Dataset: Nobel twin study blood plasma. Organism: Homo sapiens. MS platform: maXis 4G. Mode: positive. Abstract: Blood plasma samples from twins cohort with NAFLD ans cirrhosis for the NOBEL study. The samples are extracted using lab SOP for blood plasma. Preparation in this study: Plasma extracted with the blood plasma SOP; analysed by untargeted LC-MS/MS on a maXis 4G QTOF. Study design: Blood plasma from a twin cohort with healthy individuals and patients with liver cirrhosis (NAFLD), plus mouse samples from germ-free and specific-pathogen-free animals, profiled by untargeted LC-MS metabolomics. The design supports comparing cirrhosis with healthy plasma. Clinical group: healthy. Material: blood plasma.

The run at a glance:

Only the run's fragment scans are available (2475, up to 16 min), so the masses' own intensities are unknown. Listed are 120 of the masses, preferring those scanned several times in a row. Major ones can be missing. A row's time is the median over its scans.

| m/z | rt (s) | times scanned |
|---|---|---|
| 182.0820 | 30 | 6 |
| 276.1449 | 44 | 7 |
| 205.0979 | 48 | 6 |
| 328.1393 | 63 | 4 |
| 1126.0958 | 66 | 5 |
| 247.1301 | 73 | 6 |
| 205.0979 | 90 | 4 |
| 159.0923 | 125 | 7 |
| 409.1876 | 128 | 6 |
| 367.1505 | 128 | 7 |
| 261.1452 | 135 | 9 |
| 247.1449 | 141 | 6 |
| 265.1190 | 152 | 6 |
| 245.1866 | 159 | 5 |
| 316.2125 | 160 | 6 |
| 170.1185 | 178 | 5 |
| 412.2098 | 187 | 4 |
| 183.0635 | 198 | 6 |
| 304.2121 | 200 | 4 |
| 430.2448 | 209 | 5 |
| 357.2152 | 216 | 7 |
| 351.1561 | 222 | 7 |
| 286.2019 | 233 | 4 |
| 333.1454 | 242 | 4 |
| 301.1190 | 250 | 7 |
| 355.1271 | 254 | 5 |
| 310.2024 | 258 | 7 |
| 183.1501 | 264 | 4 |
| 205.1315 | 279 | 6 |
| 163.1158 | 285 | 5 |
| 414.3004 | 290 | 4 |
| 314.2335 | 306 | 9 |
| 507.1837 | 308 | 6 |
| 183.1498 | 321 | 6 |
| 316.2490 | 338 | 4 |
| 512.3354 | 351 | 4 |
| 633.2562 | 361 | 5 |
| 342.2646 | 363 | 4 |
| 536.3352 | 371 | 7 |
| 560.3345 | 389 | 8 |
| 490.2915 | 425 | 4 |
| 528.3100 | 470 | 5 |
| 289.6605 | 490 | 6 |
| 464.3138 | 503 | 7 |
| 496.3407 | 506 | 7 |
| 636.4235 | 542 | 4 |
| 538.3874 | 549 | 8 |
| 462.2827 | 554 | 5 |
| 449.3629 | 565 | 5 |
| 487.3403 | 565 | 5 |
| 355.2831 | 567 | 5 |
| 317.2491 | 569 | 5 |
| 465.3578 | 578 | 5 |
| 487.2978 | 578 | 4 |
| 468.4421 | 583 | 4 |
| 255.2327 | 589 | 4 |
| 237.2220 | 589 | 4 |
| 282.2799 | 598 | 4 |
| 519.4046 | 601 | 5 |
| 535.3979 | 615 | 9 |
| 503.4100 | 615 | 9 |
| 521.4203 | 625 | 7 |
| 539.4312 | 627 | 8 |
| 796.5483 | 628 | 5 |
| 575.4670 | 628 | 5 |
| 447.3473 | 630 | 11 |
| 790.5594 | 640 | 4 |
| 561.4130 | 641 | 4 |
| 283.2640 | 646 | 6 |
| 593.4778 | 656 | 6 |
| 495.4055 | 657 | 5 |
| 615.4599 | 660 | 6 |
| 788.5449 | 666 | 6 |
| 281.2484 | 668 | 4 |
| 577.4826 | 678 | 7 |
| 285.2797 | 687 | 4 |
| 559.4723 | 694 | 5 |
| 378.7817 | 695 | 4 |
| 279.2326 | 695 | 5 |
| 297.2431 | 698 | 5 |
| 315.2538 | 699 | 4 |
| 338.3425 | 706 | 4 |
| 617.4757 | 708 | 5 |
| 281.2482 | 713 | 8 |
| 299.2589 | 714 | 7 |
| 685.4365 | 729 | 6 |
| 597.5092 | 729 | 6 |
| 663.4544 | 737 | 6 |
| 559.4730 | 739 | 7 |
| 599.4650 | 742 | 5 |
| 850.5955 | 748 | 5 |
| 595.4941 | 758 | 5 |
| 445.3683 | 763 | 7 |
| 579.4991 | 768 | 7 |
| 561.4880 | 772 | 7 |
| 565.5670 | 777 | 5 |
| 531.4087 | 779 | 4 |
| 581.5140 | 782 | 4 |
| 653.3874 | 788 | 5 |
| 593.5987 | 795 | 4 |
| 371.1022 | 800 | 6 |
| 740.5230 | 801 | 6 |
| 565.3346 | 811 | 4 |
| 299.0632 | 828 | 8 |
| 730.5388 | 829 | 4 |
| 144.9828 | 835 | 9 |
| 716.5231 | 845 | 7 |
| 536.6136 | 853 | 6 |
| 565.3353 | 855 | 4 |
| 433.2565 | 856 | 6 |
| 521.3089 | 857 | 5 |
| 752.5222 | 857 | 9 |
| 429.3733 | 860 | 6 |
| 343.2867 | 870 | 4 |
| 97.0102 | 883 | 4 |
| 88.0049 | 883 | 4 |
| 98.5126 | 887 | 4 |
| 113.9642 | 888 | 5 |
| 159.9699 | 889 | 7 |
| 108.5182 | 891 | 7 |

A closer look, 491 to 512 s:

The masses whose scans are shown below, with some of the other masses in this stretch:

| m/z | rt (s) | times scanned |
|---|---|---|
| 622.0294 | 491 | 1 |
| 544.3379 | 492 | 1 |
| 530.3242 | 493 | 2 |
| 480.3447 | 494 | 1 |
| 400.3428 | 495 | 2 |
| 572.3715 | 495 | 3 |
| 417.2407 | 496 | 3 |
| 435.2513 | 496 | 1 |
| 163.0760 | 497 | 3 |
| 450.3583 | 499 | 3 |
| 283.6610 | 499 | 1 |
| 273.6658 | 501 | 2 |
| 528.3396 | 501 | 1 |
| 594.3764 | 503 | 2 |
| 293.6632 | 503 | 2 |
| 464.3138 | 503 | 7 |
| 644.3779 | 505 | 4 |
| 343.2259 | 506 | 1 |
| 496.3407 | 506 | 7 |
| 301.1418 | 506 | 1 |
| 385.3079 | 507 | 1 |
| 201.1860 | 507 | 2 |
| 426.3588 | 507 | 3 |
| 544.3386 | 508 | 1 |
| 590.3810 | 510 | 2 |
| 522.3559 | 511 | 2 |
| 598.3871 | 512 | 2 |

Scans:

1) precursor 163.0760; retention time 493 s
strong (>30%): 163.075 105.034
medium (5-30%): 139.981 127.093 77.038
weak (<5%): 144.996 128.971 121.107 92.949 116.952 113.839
Peaks explained: 105.034 C7H5O+, 77.038 C6H5+. C10H11O2+; most likely C10H10O2 as [M+H]+. No structure assigned. (p = 0.95)

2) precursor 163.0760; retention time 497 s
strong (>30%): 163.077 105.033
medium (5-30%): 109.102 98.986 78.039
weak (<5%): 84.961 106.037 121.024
C10H11O2+; most likely C10H10O2 as [M+H]+. No structure assigned. (p = 0.79).
Ranked candidates for C10H10O2 [M+H]+: 1-(7-methoxycyclohepta-1,3,4,6-tetraen-1-yl)ethanone, COC1=CC=C=CC=C1C(C)=O (0.17); Benzoylacetone, CC(=O)CC(=O)c1ccccc1 (0.11); Allyl benzoate, C=CCOC(=O)c1ccccc1 (0.07); not listed (0.65)

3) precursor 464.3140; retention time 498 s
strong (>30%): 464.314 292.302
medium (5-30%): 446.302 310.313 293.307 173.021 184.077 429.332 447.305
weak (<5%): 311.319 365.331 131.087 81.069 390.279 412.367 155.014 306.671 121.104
Fragments: 310.313 C20H40NO+, 292.302 C20H38N+. Probably LPE O-18:2, C23H46NO6P, as [M+H]+. (p = 0.74)

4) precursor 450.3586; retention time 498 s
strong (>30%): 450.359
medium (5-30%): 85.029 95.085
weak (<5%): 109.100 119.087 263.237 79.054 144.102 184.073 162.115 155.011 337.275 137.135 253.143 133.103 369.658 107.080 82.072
Assigned ions: 337.275 C21H37O3+, 263.237 C18H31O+, 144.102 C7H14NO2+, 119.087 C9H11+, 85.029 C4H5O2+, 79.054 C6H7+. Best ion formula, uncertain: C27H48NO4+. (p = 0.83)

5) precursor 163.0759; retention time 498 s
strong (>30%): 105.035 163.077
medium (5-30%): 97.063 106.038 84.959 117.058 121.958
Ion formula C10H11O2+; adduct and structure open. This scan alone may not settle the call. (p = 0.93).
Ranked candidates: Allyl benzoate, C=CCOC(=O)c1ccccc1 as [M+H]+ (0.30); Benzoylacetone, CC(=O)CC(=O)c1ccccc1 as [M+H]+ (0.09); 3-hydroxypropyl benzoate, O=C(OCCCO)c1ccccc1 as [M+H-H2O]+ (0.05); not listed (0.56)

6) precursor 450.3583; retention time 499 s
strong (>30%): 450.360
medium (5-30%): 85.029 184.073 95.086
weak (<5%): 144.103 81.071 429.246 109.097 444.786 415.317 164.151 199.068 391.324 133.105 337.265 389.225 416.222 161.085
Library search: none. No confident formula. Small ions: 144.103 C7H14NO2+, 95.086 C7H11+, 85.029 C4H5O2+, 81.071 C6H9+.

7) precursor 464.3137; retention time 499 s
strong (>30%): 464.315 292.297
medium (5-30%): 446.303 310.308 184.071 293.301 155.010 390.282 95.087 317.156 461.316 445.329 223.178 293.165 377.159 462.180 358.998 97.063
Fragment formulas: 446.303 C23H45NO5P+, 95.087 C7H11+. Best ion formula, uncertain: C23H47NO6P+.

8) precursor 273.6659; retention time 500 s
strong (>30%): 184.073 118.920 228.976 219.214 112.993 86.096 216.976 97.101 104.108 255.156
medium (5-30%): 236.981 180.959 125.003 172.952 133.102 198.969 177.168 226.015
Reads as inorganic or metal-containing ion. This scan alone may not settle the call. (p = 0.75)

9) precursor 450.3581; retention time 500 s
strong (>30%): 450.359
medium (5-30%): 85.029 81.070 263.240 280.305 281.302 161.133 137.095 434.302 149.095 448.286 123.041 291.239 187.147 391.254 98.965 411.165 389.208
Fragment formulas: 85.029 C4H5O2+, 81.070 C6H9+. Best ion formula, uncertain: C27H48NO4+.

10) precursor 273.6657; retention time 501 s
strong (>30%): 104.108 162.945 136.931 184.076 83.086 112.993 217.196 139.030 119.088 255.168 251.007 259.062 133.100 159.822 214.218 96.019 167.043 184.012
Reads as inorganic or metal-containing ion. This scan alone may not settle the call. (p = 0.74)

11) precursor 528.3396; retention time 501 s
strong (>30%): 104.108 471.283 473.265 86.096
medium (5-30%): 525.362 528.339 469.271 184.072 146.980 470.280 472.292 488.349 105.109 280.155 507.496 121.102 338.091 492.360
Best ion formula, uncertain: C26H52NNaO6P+. This scan alone may not settle the call.

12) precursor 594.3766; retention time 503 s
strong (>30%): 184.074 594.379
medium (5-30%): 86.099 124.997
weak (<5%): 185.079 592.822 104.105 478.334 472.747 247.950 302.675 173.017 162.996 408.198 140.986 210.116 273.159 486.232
Tentatively the lipid PC 21:1;O (C29H56NO9P, [M+H]+). This scan alone may not settle the call. (p = 0.54)

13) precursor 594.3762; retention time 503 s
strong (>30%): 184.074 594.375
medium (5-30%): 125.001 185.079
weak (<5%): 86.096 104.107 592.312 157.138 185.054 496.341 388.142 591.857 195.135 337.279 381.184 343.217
Peaks explained: 184.074 C5H15NO4P+, 125.001 C2H6O4P+. Tentatively the lipid PC 21:1;O (C29H56NO9P, [M+H]+). (p = 0.54)

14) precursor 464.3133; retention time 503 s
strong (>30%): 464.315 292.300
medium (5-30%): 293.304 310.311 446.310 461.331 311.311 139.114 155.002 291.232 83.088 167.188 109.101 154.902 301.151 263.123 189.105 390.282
Peaks explained: 310.311 C20H40NO+, 292.300 C20H38N+, 109.101 C8H13+. Ion formula C23H47NO6P+; adduct and structure open. (p = 0.98) Likely class: Glycerophospholipids.

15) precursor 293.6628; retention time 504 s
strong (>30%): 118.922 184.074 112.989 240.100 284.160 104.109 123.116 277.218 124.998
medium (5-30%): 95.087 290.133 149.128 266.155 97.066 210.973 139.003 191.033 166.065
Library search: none. No confident formula.

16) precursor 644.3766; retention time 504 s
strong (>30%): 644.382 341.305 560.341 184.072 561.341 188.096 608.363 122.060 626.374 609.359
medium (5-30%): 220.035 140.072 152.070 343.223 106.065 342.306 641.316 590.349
Best ion formula, uncertain: C29H59NO12P+. This scan alone may not settle the call.

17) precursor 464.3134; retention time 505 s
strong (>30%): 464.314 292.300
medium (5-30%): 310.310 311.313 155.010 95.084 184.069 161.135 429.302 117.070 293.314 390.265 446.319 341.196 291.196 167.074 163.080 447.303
Assigned product ions: 292.300 C20H38N+, 117.070 C9H9+. Best ion formula, uncertain: C23H47NO6P+.

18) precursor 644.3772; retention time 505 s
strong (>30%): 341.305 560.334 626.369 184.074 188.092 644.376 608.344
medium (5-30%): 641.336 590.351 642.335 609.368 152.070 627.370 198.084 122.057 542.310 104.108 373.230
Best ion formula, uncertain: C29H59NO12P+. This scan alone may not settle the call. (p = 0.78).
Ranked candidates for C29H58NO12P [M+H]+: CCCCCCCCCCCCCCCCCC(=O)OCC(O)COP(=O)(O)OCCNCC1(O)OCC(O)C(O)C1O (0.14); CCCCCCCCCCCCCCCCCC(=O)OC(CO)COP(=O)(O)OCCNCC1(O)OCC(O)C(O)C1O (0.13); not listed (0.73)

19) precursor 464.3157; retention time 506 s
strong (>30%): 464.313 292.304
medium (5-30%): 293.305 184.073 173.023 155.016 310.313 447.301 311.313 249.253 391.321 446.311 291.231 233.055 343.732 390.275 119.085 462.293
Best ion formula, uncertain: C23H47NO6P+. This scan alone may not settle the call.

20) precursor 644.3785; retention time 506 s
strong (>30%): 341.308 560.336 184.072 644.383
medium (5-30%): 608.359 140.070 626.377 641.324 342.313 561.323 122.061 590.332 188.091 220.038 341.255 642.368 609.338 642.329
Fragment formulas: 608.359 C29H55NO10P+, 560.336 C28H51NO8P+, 341.308 C21H41O3+, 140.070 C7H10NO2+. Best ion formula, uncertain: C29H59NO12P+. (p = 0.55).
Ranked candidates for C29H58NO12P [M+H]+: CCCCCCCCCCCCCCCCCC(=O)OCC(O)COP(=O)(O)OCCNCC1(O)OCC(O)C(O)C1O (0.19); CCCCCCCCCCCCCCCCCC(=O)OC(CO)COP(=O)(O)OCCNCC1(O)OCC(O)C(O)C1O (0.10); not listed (0.71)

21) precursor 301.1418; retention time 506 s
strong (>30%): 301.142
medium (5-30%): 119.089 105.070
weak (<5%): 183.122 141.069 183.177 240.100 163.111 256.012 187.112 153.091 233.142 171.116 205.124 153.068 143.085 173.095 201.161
Peaks explained: 187.112 C13H15O+, 163.111 C9H16NaO+, 153.091 C9H13O2+, 105.070 C8H9+. Best ion formula, uncertain: C16H22NaO4+.

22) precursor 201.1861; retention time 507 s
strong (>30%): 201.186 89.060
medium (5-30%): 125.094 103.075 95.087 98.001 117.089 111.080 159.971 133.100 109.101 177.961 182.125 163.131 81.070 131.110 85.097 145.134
Ion formula C12H25O2+; adduct and structure open. This scan alone may not settle the call.

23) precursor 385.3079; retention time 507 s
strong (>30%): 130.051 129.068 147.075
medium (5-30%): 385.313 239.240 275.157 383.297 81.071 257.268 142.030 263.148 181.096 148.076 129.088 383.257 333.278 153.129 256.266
Fragment formulas: 239.240 C16H31O+, 130.051 C5H8NO3+, 81.071 C6H9+. [M+H]+ of C21H40N2O4; probably Gln-C16:0, CCCCCCCCCCCCCCCC(=O)NC(CCC(N)=O)C(=O)O or a near isomer.

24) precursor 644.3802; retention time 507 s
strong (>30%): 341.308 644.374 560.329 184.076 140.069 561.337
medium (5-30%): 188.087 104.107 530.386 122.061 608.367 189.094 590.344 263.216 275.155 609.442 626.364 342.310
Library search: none. No confident formula. Small ions: 122.061 C7H8NO+, 104.107 C5H14NO+. Commonly read as 104.107 (choline), though other structures fit.

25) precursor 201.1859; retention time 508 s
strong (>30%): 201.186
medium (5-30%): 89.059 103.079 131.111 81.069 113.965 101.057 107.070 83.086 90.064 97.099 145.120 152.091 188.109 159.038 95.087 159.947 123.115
Ion formula C12H25O2+; adduct and structure open. This scan alone may not settle the call.

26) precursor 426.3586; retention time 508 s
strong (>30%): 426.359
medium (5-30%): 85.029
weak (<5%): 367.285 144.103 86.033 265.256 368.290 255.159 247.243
Fragments: 367.285 C22H39O4+, 144.103 C7H14NO2+, 85.029 C4H5O2+. [M+H]+ of CAR 18:1, C25H47NO4; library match, given at the level the spectrum supports. Compound class: acylcarnitine.

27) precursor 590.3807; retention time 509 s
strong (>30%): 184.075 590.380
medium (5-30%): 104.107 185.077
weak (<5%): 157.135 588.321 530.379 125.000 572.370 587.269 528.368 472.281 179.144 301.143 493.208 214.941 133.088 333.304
Fragments: 184.075 C5H15NO4P+, 104.107 C5H14NO+. C30H57NO8P+; most likely C30H56NO8P as [M+H]+. No structure assigned. (p = 0.93). Likely class: Glycerophospholipids.
Ranked candidates for C30H56NO8P [M+H]+: CCCCCc1oc(CCCCCCCCCCC(=O)OCC(O)COP(=O)([O-])OCC[N+](C)(C)C)c(C)c1C (in silico) (0.13); CCCCCc1oc(CCCCCCCCCCC(=O)OC(CO)COP(=O)([O-])OCC[N+](C)(C)C)c(C)c1C (in silico) (0.07); not listed (0.80)

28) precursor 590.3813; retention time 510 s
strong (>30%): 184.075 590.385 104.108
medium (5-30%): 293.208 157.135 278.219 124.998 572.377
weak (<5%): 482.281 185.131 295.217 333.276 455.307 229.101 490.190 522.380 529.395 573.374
Fragment formulas: 572.377 C30H55NO7P+, 229.101 C18H13+, 184.075 C5H15NO4P+, 104.108 C5H14NO+. Probably PC 22:2, C30H56NO8P, as [M+H]+. (p = 0.74)

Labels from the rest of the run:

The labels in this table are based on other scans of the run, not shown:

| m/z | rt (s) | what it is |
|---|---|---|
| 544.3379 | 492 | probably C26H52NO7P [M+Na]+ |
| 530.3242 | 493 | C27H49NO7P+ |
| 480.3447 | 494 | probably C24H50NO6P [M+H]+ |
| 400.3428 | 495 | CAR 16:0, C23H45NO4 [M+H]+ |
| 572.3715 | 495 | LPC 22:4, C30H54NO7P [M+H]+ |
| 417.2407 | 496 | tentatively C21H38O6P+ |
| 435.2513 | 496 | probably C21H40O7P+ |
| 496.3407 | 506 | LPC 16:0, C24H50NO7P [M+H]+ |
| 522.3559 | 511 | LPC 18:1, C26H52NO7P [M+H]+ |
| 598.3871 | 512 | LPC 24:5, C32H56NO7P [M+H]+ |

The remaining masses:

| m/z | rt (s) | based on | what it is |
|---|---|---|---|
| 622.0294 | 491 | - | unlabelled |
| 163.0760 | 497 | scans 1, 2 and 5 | probably C10H10O2 [M+H]+ |
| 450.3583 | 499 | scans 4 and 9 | tentatively C27H48NO4+ |
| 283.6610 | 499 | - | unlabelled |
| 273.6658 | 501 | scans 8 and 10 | probably an inorganic or metal-containing ion |
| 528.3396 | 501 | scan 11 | tentatively C26H52NNaO6P+ |
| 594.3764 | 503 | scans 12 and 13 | tentatively PC 21:1;O, C29H56NO9P [M+H]+ |
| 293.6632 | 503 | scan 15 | unlabelled |
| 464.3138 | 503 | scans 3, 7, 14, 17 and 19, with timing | likely LPE O-18:2, C23H46NO6P [M+H]+, though it may just be [M+K]+ of the molecule that gives 426.3588 (putatively CAR 18:1) |
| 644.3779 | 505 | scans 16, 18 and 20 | tentatively C29H59NO12P+ |
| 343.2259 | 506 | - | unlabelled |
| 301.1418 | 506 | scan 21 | tentatively C16H22NaO4+ |
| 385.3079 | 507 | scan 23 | likely Gln-C16:0 or an isomer, C21H40N2O4 [M+H]+ |
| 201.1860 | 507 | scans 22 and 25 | probably C12H25O2+ |
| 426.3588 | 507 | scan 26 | putatively CAR 18:1, C25H47NO4 [M+H]+ |
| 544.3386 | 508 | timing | probably [M+Na]+ of the molecule that gives 522.3559 (LPC 18:1) |
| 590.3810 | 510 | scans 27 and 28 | likely PC 22:2, C30H56NO8P [M+H]+ |

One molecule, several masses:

- At 511 s, 2 masses probably come from one molecule, LPC 18:1 (C26H52NO7P): 522.3559 [M+H]+ and 544.3386 [M+Na]+.